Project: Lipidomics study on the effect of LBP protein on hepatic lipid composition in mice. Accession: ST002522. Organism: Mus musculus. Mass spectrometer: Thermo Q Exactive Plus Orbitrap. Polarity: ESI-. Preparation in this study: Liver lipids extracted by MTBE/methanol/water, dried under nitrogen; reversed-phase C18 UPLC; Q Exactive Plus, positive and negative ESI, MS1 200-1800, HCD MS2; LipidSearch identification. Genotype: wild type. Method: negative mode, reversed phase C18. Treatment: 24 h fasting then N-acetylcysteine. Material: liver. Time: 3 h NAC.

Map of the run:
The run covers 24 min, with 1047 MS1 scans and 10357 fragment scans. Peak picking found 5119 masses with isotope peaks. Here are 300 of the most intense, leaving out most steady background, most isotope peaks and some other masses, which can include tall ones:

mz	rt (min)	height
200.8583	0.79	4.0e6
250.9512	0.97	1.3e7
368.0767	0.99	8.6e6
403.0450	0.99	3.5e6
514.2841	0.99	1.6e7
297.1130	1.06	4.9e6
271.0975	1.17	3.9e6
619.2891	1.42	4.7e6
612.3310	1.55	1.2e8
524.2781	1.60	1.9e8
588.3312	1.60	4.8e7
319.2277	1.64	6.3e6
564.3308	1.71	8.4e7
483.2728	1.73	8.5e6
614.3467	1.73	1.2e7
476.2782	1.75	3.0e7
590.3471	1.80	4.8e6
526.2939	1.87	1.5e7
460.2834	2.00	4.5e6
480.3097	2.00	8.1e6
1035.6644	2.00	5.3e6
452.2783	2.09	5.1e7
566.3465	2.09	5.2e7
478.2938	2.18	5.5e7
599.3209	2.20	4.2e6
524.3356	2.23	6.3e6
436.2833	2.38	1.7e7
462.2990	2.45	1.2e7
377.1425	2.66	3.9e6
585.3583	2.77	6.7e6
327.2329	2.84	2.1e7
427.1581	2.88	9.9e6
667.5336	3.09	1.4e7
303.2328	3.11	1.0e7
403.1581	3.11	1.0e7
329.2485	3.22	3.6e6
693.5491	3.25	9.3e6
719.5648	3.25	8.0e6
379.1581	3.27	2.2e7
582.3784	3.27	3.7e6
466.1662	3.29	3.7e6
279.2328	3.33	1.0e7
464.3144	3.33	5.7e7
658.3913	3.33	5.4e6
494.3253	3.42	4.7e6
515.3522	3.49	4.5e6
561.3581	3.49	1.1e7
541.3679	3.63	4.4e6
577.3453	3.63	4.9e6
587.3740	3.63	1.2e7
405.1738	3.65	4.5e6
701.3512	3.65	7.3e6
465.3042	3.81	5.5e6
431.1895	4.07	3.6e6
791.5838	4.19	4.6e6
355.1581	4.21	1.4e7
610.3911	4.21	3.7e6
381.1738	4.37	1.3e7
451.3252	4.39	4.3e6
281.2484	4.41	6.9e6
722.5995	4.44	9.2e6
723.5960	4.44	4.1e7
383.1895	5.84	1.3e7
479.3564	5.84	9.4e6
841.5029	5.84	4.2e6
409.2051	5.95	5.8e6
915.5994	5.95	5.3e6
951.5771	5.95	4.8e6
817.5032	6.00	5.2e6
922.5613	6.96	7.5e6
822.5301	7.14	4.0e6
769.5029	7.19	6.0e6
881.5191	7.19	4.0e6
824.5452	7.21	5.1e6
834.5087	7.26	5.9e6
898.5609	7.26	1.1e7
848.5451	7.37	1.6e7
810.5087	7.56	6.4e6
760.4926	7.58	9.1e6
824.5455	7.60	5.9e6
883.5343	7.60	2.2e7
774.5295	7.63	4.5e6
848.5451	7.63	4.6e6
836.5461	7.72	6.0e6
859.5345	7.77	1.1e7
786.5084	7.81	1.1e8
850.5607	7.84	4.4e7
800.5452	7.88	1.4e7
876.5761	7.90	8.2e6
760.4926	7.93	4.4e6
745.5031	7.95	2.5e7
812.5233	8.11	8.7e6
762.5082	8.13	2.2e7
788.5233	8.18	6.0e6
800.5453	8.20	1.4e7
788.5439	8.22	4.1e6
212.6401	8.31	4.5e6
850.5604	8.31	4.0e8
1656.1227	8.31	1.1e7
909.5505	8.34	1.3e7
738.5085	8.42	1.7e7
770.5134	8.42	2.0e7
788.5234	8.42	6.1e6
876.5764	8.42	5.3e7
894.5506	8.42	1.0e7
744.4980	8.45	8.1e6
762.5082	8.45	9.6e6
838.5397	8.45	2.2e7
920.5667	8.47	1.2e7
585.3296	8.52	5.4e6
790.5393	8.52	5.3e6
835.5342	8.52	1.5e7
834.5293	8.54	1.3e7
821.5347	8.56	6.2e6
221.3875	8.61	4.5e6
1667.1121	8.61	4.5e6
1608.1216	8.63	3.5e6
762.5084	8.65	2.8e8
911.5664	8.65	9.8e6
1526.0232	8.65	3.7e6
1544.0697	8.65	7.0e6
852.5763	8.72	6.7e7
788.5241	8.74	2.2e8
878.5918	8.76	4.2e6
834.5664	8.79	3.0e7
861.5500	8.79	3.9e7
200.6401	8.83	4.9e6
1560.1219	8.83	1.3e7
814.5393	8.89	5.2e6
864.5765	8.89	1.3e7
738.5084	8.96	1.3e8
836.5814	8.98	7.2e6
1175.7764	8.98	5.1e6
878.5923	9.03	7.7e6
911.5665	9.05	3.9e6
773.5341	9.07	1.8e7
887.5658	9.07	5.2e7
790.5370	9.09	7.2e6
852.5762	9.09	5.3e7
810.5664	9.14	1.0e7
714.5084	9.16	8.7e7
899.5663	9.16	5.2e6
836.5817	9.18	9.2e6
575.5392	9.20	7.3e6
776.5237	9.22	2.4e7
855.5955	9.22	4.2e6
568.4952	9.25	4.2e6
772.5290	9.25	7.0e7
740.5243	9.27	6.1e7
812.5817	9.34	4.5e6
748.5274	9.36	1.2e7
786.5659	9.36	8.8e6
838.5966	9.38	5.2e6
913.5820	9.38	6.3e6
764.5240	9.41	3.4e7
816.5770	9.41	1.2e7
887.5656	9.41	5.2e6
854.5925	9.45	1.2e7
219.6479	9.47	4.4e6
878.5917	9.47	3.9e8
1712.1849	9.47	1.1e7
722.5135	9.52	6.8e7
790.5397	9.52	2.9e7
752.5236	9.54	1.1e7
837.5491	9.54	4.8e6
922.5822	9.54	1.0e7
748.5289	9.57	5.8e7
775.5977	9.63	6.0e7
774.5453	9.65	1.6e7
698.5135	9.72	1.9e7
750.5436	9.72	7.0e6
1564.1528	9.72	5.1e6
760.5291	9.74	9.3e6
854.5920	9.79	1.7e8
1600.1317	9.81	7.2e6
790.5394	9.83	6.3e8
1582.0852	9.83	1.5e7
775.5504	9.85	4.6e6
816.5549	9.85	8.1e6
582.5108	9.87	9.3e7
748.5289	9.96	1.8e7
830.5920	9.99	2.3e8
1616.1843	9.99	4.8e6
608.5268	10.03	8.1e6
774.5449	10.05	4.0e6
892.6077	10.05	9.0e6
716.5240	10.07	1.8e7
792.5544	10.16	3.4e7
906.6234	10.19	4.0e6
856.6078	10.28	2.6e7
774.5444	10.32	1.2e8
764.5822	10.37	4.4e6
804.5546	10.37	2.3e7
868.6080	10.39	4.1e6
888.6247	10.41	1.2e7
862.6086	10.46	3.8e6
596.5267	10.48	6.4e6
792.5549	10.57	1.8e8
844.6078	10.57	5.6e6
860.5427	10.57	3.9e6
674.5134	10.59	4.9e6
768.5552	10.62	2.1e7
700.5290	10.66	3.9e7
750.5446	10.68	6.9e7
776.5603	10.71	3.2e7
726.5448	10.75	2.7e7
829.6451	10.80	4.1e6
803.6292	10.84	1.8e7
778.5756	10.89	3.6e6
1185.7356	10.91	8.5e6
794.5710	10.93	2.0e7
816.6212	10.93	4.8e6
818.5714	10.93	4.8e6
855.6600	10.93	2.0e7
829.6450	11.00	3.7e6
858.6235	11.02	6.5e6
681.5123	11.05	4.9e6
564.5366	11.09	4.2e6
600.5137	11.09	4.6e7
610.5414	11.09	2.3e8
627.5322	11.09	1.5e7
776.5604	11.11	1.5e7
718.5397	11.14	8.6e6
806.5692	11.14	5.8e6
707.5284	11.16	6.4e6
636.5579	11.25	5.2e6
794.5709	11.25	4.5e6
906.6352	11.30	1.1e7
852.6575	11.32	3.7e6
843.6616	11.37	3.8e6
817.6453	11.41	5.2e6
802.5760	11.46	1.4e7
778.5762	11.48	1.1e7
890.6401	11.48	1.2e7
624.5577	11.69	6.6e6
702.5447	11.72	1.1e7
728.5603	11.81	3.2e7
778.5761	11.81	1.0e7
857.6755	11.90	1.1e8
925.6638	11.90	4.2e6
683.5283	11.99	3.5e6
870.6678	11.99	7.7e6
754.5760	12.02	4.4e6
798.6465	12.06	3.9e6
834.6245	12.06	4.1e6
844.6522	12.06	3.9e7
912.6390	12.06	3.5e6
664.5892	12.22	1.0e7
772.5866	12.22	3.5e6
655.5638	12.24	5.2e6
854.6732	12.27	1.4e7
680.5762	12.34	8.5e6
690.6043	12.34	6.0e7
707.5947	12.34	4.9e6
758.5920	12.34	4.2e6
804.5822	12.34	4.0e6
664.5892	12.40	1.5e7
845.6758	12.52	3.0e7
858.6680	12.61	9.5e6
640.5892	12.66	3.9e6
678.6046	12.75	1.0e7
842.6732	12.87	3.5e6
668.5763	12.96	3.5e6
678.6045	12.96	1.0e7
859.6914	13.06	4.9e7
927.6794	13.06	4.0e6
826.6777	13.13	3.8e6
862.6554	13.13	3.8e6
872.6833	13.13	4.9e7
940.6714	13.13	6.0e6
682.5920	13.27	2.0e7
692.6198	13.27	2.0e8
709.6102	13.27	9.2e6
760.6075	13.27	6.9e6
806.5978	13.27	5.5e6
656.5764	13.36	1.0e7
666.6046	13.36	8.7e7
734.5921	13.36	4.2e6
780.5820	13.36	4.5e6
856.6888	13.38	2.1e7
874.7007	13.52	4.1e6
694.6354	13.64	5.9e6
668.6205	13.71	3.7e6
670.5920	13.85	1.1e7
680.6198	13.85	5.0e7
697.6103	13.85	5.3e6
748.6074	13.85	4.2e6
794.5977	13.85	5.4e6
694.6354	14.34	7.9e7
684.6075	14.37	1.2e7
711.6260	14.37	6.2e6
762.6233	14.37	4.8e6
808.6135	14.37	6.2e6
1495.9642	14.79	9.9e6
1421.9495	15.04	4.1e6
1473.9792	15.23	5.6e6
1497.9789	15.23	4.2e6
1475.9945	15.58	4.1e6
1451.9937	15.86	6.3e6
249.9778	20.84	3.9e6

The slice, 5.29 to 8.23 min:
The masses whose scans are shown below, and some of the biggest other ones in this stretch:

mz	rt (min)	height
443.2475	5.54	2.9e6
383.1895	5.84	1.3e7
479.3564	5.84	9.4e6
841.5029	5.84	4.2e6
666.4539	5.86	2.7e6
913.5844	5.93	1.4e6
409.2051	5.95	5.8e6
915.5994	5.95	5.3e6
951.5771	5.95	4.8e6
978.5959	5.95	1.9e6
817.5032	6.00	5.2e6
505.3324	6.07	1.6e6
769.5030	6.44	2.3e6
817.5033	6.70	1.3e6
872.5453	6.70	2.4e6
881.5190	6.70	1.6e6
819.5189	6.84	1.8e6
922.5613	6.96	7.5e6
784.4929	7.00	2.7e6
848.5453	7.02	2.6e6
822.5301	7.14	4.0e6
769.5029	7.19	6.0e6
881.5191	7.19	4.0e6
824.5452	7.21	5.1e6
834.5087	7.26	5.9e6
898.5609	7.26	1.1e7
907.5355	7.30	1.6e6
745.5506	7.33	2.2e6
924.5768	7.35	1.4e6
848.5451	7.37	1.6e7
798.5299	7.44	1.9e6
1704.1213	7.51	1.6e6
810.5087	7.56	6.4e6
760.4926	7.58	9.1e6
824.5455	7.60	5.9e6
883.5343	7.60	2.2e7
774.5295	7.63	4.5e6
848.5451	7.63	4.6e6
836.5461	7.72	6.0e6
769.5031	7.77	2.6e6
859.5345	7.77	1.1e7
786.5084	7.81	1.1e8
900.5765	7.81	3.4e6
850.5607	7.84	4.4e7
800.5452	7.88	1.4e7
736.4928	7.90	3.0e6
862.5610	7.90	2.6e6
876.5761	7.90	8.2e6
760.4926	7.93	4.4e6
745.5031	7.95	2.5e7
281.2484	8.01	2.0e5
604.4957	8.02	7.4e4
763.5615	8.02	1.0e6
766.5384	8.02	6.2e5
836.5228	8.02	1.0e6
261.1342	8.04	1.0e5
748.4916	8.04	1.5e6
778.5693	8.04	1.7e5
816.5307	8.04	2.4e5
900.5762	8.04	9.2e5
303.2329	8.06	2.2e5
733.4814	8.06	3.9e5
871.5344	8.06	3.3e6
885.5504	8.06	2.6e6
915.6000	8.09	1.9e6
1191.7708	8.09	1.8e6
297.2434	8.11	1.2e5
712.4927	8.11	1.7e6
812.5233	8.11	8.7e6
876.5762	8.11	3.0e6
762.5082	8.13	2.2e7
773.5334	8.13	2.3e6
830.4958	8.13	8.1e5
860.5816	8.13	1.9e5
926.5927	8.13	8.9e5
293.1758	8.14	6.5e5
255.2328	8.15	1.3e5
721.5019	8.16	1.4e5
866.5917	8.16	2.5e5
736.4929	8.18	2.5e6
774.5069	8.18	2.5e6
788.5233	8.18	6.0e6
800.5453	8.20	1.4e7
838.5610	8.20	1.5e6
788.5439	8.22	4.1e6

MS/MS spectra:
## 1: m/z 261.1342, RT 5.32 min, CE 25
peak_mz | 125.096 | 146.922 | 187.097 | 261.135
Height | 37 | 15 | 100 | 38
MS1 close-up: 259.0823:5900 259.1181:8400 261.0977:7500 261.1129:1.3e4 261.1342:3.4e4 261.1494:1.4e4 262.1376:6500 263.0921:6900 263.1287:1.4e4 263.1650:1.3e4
Tentative composition C12H21O6-. Confidence 0.89. The spectrum may be mixed.

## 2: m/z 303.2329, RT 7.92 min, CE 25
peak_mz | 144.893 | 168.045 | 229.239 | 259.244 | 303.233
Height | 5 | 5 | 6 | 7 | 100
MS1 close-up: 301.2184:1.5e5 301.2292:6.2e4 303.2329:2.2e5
Tentative composition C20H31O2-. May be an in-source fragment.

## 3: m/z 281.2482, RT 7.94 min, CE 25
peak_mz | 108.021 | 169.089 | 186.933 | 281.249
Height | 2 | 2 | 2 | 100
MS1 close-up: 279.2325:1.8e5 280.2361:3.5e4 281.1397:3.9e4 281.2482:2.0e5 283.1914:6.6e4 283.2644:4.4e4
Tentative composition C18H33O2-. A better scan would help confirm this.

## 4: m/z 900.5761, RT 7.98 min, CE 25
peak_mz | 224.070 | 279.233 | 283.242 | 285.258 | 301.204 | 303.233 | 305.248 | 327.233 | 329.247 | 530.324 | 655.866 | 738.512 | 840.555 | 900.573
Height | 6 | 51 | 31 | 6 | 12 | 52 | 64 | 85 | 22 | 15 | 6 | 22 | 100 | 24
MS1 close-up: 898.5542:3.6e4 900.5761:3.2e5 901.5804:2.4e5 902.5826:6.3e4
phosphatidylcholine; PC 42:9; C50H82NO8P; [M+HCOO]-.

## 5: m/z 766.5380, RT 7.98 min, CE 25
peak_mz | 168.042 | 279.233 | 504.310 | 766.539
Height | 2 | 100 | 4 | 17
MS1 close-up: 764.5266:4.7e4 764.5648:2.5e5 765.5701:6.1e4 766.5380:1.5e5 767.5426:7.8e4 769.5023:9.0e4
Ion C43H77NO8P-, likely [M-H]- of C43H78NO8P; structure open. Confidence 0.99. Likely class: Glycerophospholipids.
Chance of each structure: CCCCCC=CCC=CCCCCCCCC(=O)OCC(COP(=O)(O)OCCN(C)C)OC(=O)CCCCCCCC=CCC=CCCCCC as [M-H]- 20%; CCCCCC=CCC=CCCCCCCCC(=O)OCC(OC(=O)CCCCCCCC=CCC=CCCCCC)OP(=O)(O)OCC[N+](C)(C)C as [M-H]- 4%; none of these 76%

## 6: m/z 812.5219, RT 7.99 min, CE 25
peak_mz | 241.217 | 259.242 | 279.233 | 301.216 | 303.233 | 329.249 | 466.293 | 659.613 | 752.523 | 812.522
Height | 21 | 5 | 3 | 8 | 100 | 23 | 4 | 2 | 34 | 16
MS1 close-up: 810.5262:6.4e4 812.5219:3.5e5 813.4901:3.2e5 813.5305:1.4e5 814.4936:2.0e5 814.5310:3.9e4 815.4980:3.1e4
Likely the lipid PE 40:6 (C45H78NO8P, [M+Na-2H]-). Another ion of the same compound would help confirm this. Confidence 0.86.

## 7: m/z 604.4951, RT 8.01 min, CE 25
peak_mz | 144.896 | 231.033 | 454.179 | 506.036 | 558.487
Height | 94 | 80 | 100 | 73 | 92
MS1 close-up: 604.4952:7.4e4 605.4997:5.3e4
Tentative composition C37H66NO5-. Much of the strong signal is not assigned to this ion.

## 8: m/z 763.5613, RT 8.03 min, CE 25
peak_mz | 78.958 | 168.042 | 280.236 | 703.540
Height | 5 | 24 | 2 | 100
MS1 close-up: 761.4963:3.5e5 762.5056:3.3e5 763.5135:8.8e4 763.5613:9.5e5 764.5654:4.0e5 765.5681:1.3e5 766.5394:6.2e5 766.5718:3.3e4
Ion C40H80N2O9P-, likely [M+HCOO]- of C39H79N2O7P; structure open. Confidence 0.90.

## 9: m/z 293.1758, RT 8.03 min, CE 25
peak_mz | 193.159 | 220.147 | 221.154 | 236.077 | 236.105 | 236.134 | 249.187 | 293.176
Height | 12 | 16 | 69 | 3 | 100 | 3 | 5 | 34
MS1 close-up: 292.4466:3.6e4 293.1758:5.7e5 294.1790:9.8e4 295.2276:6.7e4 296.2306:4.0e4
Ion C17H25O4-, likely [M-H]- of C17H26O4; structure open. Confidence 0.97.
Chance of each structure for C17H26O4 [M-H]-: CC(C)(C)C1=CC(O)(CCC(=O)O)C=C(C(C)(C)C)C1=O 36%; CCOC(=O)C1=CC(O)(C(C)(C)C)C(=O)C(C(C)(C)C)=C1 4%; (3,5-ditert-butyl-4-hydroxyphenyl) 3-hydroxypropanoate, CC(C)(C)c1cc(OC(=O)CCO)cc(C(C)(C)C)c1O 4%; none of these 56%

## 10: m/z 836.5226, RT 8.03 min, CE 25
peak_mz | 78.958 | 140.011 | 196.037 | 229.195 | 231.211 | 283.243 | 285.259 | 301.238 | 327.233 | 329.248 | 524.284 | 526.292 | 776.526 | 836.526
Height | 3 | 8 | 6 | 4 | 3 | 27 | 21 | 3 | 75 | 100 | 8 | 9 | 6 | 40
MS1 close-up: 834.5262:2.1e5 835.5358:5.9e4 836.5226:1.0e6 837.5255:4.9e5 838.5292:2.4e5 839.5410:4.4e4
Fragments are those of a phosphatidylethanolamine. Mass fits PE 22:5_22:6, C49H76NO8P, as [M-H]-.

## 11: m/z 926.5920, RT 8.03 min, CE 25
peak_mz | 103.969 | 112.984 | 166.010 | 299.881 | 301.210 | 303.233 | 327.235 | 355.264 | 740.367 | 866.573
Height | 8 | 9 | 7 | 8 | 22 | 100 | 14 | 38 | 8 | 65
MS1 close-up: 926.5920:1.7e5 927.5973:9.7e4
The fragments point to phosphatidylcholine: PC 20:4_24:6, C52H84NO8P, [M+HCOO]-.

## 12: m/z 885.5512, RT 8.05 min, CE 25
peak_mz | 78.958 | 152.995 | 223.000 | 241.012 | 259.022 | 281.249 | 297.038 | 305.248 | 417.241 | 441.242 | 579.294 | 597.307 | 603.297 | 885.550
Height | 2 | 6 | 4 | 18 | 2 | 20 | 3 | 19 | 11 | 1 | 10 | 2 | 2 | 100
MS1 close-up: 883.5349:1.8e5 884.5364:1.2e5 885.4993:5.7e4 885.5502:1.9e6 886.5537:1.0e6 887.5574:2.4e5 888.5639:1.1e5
Fragments are those of a phosphatidylinositol. Mass fits PI 18:1_20:3, C47H83O13P, as [M-H]-. Chain lengths come from the fragments; sn-positions and double-bond positions are open.

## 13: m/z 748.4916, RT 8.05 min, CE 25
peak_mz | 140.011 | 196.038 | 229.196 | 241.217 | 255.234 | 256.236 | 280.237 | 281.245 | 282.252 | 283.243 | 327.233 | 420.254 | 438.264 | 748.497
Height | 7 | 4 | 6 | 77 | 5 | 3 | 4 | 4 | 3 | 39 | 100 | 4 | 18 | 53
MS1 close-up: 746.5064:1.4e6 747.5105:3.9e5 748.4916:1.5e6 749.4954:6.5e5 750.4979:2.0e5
Level 3: PE 15:0_22:6 | C42H72NO8P | [M-H]-.

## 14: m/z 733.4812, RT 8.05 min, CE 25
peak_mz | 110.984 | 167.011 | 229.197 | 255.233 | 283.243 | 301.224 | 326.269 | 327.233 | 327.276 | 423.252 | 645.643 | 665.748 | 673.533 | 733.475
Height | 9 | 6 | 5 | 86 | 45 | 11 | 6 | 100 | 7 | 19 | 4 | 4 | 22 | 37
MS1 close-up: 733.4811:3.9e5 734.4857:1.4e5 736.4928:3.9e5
[M-H]- of C42H71O8P: CCC=CCC=CCC=CCC=CCC=CCC=CCCC(=O)OC(COC(=O)CCCCCCCCCCCCCCC)COP(=O)(O)OC, or an isomer much like it. Confidence 0.97. Likely class: Glycerophospholipids.
Chance of each structure for C42H71O8P [M-H]-: CCC=CCC=CCC=CCC=CCC=CCC=CCCC(=O)OC(COC(=O)CCCCCCCCCCCCCCC)COP(=O)(O)OC 15%; CCC=CCC=CCC=CCC=CCC=CCC=CCCC(=O)OC(COC(=O)CCCCCCCCCCCCCC)COP(=O)(O)OCC 7%; CCC=CCC=CCC=CCC=CCC=CCC=CCCC(=O)OCC(COP(=O)(O)OC)OC(=O)CCCCCCCCCCCCCCC (in silico) 4%; CCC=CCC=CCC=CCC=CCC=CCCCC(=O)OC(COC(=O)CCCCCCCC=CCCCCCCCC)COP(=O)(O)OC 3%; none of these 71%

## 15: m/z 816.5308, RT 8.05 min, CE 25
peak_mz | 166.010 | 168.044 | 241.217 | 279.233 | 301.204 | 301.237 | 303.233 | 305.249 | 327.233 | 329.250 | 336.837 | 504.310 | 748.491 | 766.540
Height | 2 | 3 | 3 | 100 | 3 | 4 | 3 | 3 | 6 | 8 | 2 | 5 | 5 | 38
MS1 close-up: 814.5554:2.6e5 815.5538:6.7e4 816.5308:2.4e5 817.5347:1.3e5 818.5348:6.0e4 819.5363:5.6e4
Tentatively the lipid PC 36:4 (C44H80NO8P, [M+Cl]-). Confidence 0.57.

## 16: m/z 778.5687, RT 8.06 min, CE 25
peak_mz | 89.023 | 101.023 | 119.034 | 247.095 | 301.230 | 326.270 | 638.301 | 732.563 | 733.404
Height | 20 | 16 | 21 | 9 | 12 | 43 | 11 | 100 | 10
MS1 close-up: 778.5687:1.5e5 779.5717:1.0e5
The ion is C41H80NO12-. A better scan would help confirm this. Confidence 0.96.

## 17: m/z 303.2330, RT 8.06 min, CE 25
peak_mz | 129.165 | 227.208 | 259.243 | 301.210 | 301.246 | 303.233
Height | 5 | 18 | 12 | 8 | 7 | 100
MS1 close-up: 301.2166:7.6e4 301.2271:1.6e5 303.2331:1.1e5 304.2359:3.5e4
Tentative composition C20H31O2-. May be an in-source fragment.

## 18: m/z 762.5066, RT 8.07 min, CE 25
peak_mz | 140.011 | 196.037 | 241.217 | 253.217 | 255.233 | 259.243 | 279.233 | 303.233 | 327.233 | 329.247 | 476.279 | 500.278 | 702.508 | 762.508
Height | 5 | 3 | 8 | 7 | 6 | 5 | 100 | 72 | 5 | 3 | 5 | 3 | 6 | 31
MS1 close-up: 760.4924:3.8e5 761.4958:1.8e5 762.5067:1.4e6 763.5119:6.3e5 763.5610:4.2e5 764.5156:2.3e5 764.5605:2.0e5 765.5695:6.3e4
Lipid: PE 18:2_20:4 (C43H74NO8P, [M-H]-).

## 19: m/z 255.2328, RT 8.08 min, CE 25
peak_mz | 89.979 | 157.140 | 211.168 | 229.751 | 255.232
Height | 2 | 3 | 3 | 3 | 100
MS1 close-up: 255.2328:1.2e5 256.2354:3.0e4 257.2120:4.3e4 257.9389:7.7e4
Tentative composition C16H31O2-. May be an in-source fragment.

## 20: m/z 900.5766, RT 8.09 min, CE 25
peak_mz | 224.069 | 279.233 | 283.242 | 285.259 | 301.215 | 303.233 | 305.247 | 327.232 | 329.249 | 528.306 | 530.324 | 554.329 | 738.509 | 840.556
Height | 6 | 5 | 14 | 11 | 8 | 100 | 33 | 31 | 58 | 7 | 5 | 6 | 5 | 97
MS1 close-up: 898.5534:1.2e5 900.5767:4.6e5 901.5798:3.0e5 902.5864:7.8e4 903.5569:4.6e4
Lipid: PC 42:9 (C50H82NO8P, [M+HCOO]-). Only the total of carbons and double bonds is known.

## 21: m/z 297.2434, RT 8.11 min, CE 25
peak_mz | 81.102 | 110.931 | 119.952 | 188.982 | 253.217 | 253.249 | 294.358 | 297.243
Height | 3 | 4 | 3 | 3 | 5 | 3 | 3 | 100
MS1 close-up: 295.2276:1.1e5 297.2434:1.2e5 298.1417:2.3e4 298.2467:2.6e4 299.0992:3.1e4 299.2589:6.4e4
Tentative composition C18H33O3-.

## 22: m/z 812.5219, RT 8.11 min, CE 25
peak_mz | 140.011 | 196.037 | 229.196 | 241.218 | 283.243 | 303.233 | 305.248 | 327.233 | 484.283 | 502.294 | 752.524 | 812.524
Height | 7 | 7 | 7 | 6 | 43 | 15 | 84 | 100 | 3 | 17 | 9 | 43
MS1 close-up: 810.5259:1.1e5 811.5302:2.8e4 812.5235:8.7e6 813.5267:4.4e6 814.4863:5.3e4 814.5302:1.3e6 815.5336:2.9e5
phosphatidylethanolamine; PE 20:3_22:6; C47H76NO8P; [M-H]-. Chain lengths come from the fragments; sn-positions and double-bond positions are open.

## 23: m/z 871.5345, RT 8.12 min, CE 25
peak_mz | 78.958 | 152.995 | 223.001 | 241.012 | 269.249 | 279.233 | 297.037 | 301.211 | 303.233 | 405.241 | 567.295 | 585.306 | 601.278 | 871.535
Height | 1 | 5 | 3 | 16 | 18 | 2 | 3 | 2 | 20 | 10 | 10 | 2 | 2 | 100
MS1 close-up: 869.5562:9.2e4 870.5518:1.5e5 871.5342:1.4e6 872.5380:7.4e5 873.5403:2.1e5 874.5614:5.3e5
Level 3: PI 17:0_20:4 | C46H81O13P | [M-H]-.

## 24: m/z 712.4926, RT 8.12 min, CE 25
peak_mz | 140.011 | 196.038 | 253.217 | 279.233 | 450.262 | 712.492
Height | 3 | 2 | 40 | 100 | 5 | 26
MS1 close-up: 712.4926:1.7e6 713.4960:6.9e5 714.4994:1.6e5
The fragments point to phosphatidylethanolamine: PE 16:1_18:2, C39H72NO8P, [M-H]-.

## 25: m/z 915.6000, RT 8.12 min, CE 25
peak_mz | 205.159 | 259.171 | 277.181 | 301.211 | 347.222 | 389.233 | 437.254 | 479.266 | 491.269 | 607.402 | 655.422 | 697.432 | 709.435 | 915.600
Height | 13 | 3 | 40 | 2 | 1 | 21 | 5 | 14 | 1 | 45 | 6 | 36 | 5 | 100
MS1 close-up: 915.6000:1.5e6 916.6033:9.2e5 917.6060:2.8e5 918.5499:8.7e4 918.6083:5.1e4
Tentatively CC(C)(C)c1cc(CCC(=O)OCC(CO)(COC(=O)CCc2cc(C(C)(C)C)c(O)c(C(C)(C)C)c2)COC(=O)CCc2cc(C(C)(C)C)c(O)c(C(C)(C)C)c2)cc(C(C)(C)C)c1O or a related isomer (C56H84O10, [M-H]-). Confidence 0.53. Likely class: Benzene and substituted derivatives.
Chance of each structure for C56H84O10 [M-H]-: CC(C)(C)c1cc(CCC(=O)OCC(CO)(COC(=O)CCc2cc(C(C)(C)C)c(O)c(C(C)(C)C)c2)COC(=O)CCc2cc(C(C)(C)C)c(O)c(C(C)(C)C)c2)cc(C(C)(C)C)c1O 37%; none of these 63%

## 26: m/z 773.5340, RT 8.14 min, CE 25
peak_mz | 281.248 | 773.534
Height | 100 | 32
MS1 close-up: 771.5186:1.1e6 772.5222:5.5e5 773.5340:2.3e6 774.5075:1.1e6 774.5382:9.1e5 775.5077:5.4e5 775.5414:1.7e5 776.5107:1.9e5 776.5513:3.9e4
[M-H]- of PG 18:1_18:1, C42H79O10P (rule-based lipid annotation).

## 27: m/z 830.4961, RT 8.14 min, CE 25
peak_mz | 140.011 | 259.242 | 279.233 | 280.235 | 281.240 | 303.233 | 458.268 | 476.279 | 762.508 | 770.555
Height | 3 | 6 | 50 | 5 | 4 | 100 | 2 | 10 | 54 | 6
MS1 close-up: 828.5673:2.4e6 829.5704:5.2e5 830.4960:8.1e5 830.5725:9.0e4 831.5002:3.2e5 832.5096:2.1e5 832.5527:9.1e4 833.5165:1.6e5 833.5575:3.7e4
Comes out with scan 18, and the two masses fit one molecule, C43H74NO8P, as [M-H]- there and [M-H+HCOONa]- here. From this scan alone: Likely the lipid PS 38:5 (C44H76NO10P, [M+Na-2H]-). Another ion of the same compound would help confirm this. Confidence 0.89.

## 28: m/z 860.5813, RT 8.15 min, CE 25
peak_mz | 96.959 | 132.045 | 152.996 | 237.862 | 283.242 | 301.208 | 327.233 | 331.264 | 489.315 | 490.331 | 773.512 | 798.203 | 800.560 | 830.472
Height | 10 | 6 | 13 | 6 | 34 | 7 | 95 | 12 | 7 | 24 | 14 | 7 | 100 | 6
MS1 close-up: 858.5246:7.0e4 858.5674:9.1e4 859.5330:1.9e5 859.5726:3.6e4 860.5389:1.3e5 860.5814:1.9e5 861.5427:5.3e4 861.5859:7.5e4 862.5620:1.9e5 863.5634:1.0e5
Lipid PC O-40:8 (C48H82NO7P, [M+HCOO]-); chains and positions are not fixed. Confidence 0.92.

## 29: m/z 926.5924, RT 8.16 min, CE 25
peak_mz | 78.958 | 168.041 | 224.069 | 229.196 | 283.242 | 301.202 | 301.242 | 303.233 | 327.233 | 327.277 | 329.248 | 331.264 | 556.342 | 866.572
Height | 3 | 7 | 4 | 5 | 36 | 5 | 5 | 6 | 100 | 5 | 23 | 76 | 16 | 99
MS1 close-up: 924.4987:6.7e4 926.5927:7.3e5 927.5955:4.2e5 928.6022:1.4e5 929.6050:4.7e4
[M+HCOO]- of PC 22:4_22:6, C52H84NO8P (rule-based lipid annotation). Double-bond positions are not determined.

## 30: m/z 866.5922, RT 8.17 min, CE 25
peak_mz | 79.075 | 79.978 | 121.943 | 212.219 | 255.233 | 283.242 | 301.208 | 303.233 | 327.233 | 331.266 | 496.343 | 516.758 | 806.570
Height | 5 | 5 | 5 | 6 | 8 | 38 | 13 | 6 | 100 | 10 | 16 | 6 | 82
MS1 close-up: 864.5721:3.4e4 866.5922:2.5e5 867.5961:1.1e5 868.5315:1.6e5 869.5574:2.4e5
Ion C48H85NO10P-, likely [M+HCOO]- of C47H84NO8P; structure open. Confidence 0.99. Likely class: Glycerophospholipids.

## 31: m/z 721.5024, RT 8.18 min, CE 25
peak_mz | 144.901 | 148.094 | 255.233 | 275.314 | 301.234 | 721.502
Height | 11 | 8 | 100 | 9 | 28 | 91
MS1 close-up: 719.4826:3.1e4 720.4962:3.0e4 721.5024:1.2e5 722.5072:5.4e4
Tentative composition C38H74O10P-.

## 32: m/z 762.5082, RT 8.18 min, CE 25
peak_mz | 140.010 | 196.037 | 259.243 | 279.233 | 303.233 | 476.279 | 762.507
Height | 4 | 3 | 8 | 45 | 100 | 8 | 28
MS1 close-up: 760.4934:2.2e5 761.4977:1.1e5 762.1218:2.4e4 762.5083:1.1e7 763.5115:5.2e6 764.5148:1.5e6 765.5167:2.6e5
The fragments point to phosphatidylethanolamine: PE 18:2_20:4, C43H74NO8P, [M-H]-.

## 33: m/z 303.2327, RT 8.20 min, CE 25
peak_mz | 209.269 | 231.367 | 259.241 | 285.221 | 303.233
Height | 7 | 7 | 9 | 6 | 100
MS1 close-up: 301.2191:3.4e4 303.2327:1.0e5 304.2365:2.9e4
The ion is C20H31O2-. A better scan would help confirm this.

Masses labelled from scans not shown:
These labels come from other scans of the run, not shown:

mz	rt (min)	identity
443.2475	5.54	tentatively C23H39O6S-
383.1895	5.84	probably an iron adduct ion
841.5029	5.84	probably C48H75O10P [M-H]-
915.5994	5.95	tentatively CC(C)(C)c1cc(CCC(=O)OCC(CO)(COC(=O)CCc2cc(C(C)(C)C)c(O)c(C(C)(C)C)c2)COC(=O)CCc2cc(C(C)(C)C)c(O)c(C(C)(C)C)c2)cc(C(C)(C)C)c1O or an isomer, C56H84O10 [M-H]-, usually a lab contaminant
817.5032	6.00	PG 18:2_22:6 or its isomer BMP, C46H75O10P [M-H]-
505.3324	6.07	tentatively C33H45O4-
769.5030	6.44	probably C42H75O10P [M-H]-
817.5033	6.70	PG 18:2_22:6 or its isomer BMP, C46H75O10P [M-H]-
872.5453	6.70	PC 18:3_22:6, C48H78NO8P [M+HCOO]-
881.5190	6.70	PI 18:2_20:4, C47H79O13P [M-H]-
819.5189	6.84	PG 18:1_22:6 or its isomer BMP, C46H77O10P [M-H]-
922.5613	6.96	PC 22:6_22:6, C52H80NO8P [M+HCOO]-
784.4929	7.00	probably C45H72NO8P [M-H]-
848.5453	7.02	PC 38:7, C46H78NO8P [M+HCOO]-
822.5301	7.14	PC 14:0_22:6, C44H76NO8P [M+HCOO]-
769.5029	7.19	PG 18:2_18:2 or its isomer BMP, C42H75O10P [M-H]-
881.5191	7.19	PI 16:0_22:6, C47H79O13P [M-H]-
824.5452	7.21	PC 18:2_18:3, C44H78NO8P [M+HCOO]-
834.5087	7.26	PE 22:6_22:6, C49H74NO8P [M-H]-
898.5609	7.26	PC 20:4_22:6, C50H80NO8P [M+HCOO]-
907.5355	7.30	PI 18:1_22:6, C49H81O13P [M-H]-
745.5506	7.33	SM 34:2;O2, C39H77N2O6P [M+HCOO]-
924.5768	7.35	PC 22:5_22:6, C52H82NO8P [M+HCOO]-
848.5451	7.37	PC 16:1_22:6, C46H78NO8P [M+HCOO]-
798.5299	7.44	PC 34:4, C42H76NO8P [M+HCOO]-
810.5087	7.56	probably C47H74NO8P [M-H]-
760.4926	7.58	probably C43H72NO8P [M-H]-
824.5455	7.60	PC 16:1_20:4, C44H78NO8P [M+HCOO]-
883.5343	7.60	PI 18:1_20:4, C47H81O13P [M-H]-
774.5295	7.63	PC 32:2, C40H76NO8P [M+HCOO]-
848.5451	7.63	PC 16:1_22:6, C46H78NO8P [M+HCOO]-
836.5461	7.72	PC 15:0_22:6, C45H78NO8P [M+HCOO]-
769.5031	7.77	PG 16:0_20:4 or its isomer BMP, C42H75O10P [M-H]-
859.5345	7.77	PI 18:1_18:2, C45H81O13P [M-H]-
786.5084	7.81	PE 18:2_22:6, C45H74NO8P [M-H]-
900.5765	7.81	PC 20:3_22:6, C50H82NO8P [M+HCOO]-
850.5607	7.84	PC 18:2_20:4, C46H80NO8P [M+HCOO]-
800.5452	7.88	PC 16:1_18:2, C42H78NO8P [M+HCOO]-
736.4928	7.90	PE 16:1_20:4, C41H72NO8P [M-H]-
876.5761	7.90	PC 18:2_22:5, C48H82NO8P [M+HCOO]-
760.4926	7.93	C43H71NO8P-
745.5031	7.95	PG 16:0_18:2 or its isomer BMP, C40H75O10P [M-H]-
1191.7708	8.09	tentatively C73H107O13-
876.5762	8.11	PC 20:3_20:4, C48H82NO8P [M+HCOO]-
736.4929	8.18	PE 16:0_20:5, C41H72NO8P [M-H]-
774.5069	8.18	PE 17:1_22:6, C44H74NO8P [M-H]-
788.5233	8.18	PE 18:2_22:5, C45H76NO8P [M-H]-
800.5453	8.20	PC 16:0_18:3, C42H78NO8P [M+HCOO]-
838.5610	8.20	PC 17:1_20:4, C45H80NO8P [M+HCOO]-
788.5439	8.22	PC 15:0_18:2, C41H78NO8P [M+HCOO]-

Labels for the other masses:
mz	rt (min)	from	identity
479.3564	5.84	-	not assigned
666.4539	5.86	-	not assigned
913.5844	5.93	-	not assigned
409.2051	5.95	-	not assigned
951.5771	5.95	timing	probably [M+Cl]- of the molecule that gives 915.5994 (C56H84O10), usually a lab contaminant
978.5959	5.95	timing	probably [M+NO3]- of the molecule that gives 915.5994 (C56H84O10), usually a lab contaminant
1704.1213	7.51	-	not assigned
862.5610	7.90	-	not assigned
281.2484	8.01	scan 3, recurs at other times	tentatively C18H33O2- (perhaps background, or a peak's tail)
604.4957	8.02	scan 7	tentatively C37H66NO5- (the spectrum may be mixed)
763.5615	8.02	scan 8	probably C39H79N2O7P [M+HCOO]-
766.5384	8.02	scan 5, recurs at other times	probably C43H78NO8P [M-H]- (perhaps background, or a peak's tail)
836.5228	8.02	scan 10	PE 22:5_22:6, C49H76NO8P [M-H]-
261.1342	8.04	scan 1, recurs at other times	tentatively C12H21O6- (the spectrum may be mixed) (perhaps background, or a peak's tail)
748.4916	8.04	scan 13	PE 15:0_22:6, C42H72NO8P [M-H]-
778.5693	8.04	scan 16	probably C41H80NO12-
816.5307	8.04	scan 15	tentatively PC 36:4, C44H80NO8P [M+Cl]-
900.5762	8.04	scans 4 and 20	PC 42:9, C50H82NO8P [M+HCOO]-
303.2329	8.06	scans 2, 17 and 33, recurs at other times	tentatively C20H31O2- (perhaps background, or a peak's tail)
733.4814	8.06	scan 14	CCC=CCC=CCC=CCC=CCC=CCC=CCCC(=O)OC(COC(=O)CCCCCCCCCCCCCCC)COP(=O)(O)OC or an isomer, C42H71O8P [M-H]-
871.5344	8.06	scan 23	PI 17:0_20:4, C46H81O13P [M-H]-
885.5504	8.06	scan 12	PI 18:1_20:3, C47H83O13P [M-H]-
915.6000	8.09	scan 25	tentatively CC(C)(C)c1cc(CCC(=O)OCC(CO)(COC(=O)CCc2cc(C(C)(C)C)c(O)c(C(C)(C)C)c2)COC(=O)CCc2cc(C(C)(C)C)c(O)c(C(C)(C)C)c2)cc(C(C)(C)C)c1O or an isomer, C56H84O10 [M-H]-, usually a lab contaminant
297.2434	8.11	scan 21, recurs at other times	tentatively C18H33O3- (perhaps background, or a peak's tail)
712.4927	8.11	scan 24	PE 16:1_18:2, C39H72NO8P [M-H]-
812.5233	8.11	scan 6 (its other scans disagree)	likely PE 40:6, C45H78NO8P [M+Na-2H]-
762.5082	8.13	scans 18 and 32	PE 18:2_20:4, C43H74NO8P [M-H]-
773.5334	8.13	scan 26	PG 18:1_18:1 or its isomer BMP, C42H79O10P [M-H]-
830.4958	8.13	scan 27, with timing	likely PS 38:5, C44H76NO10P [M+Na-2H]-, though it may just be [M-H+HCOONa]- of the molecule that gives 762.5082 (PE 18:2_20:4)
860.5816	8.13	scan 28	PC O-40:8, C48H82NO7P [M+HCOO]-
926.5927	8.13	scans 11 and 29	PC 20:4_24:6, C52H84NO8P [M+HCOO]-
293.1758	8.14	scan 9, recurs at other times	probably C17H26O4 [M-H]- (perhaps background, or a peak's tail)
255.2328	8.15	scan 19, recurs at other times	tentatively C16H31O2- (perhaps background, or a peak's tail)
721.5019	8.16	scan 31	tentatively C38H74O10P-
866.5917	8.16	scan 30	probably C47H84NO8P [M+HCOO]-

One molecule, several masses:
- At 5.95 min, 3 masses probably come from one molecule, tentatively CC(C)(C)c1cc(CCC(=O)OCC(CO)(COC(=O)CCc2cc(C(C)(C)C)c(O)c(C(C)(C)C)c2)COC(=O)CCc2cc(C(C)(C)C)c(O)c(C(C)(C)C)c2)cc(C(C)(C)C)c1O or an isomer (C56H84O10), usually a lab contaminant: 915.5994 [M-H]-, 951.5771 [M+Cl]- and 978.5959 [M+NO3]-.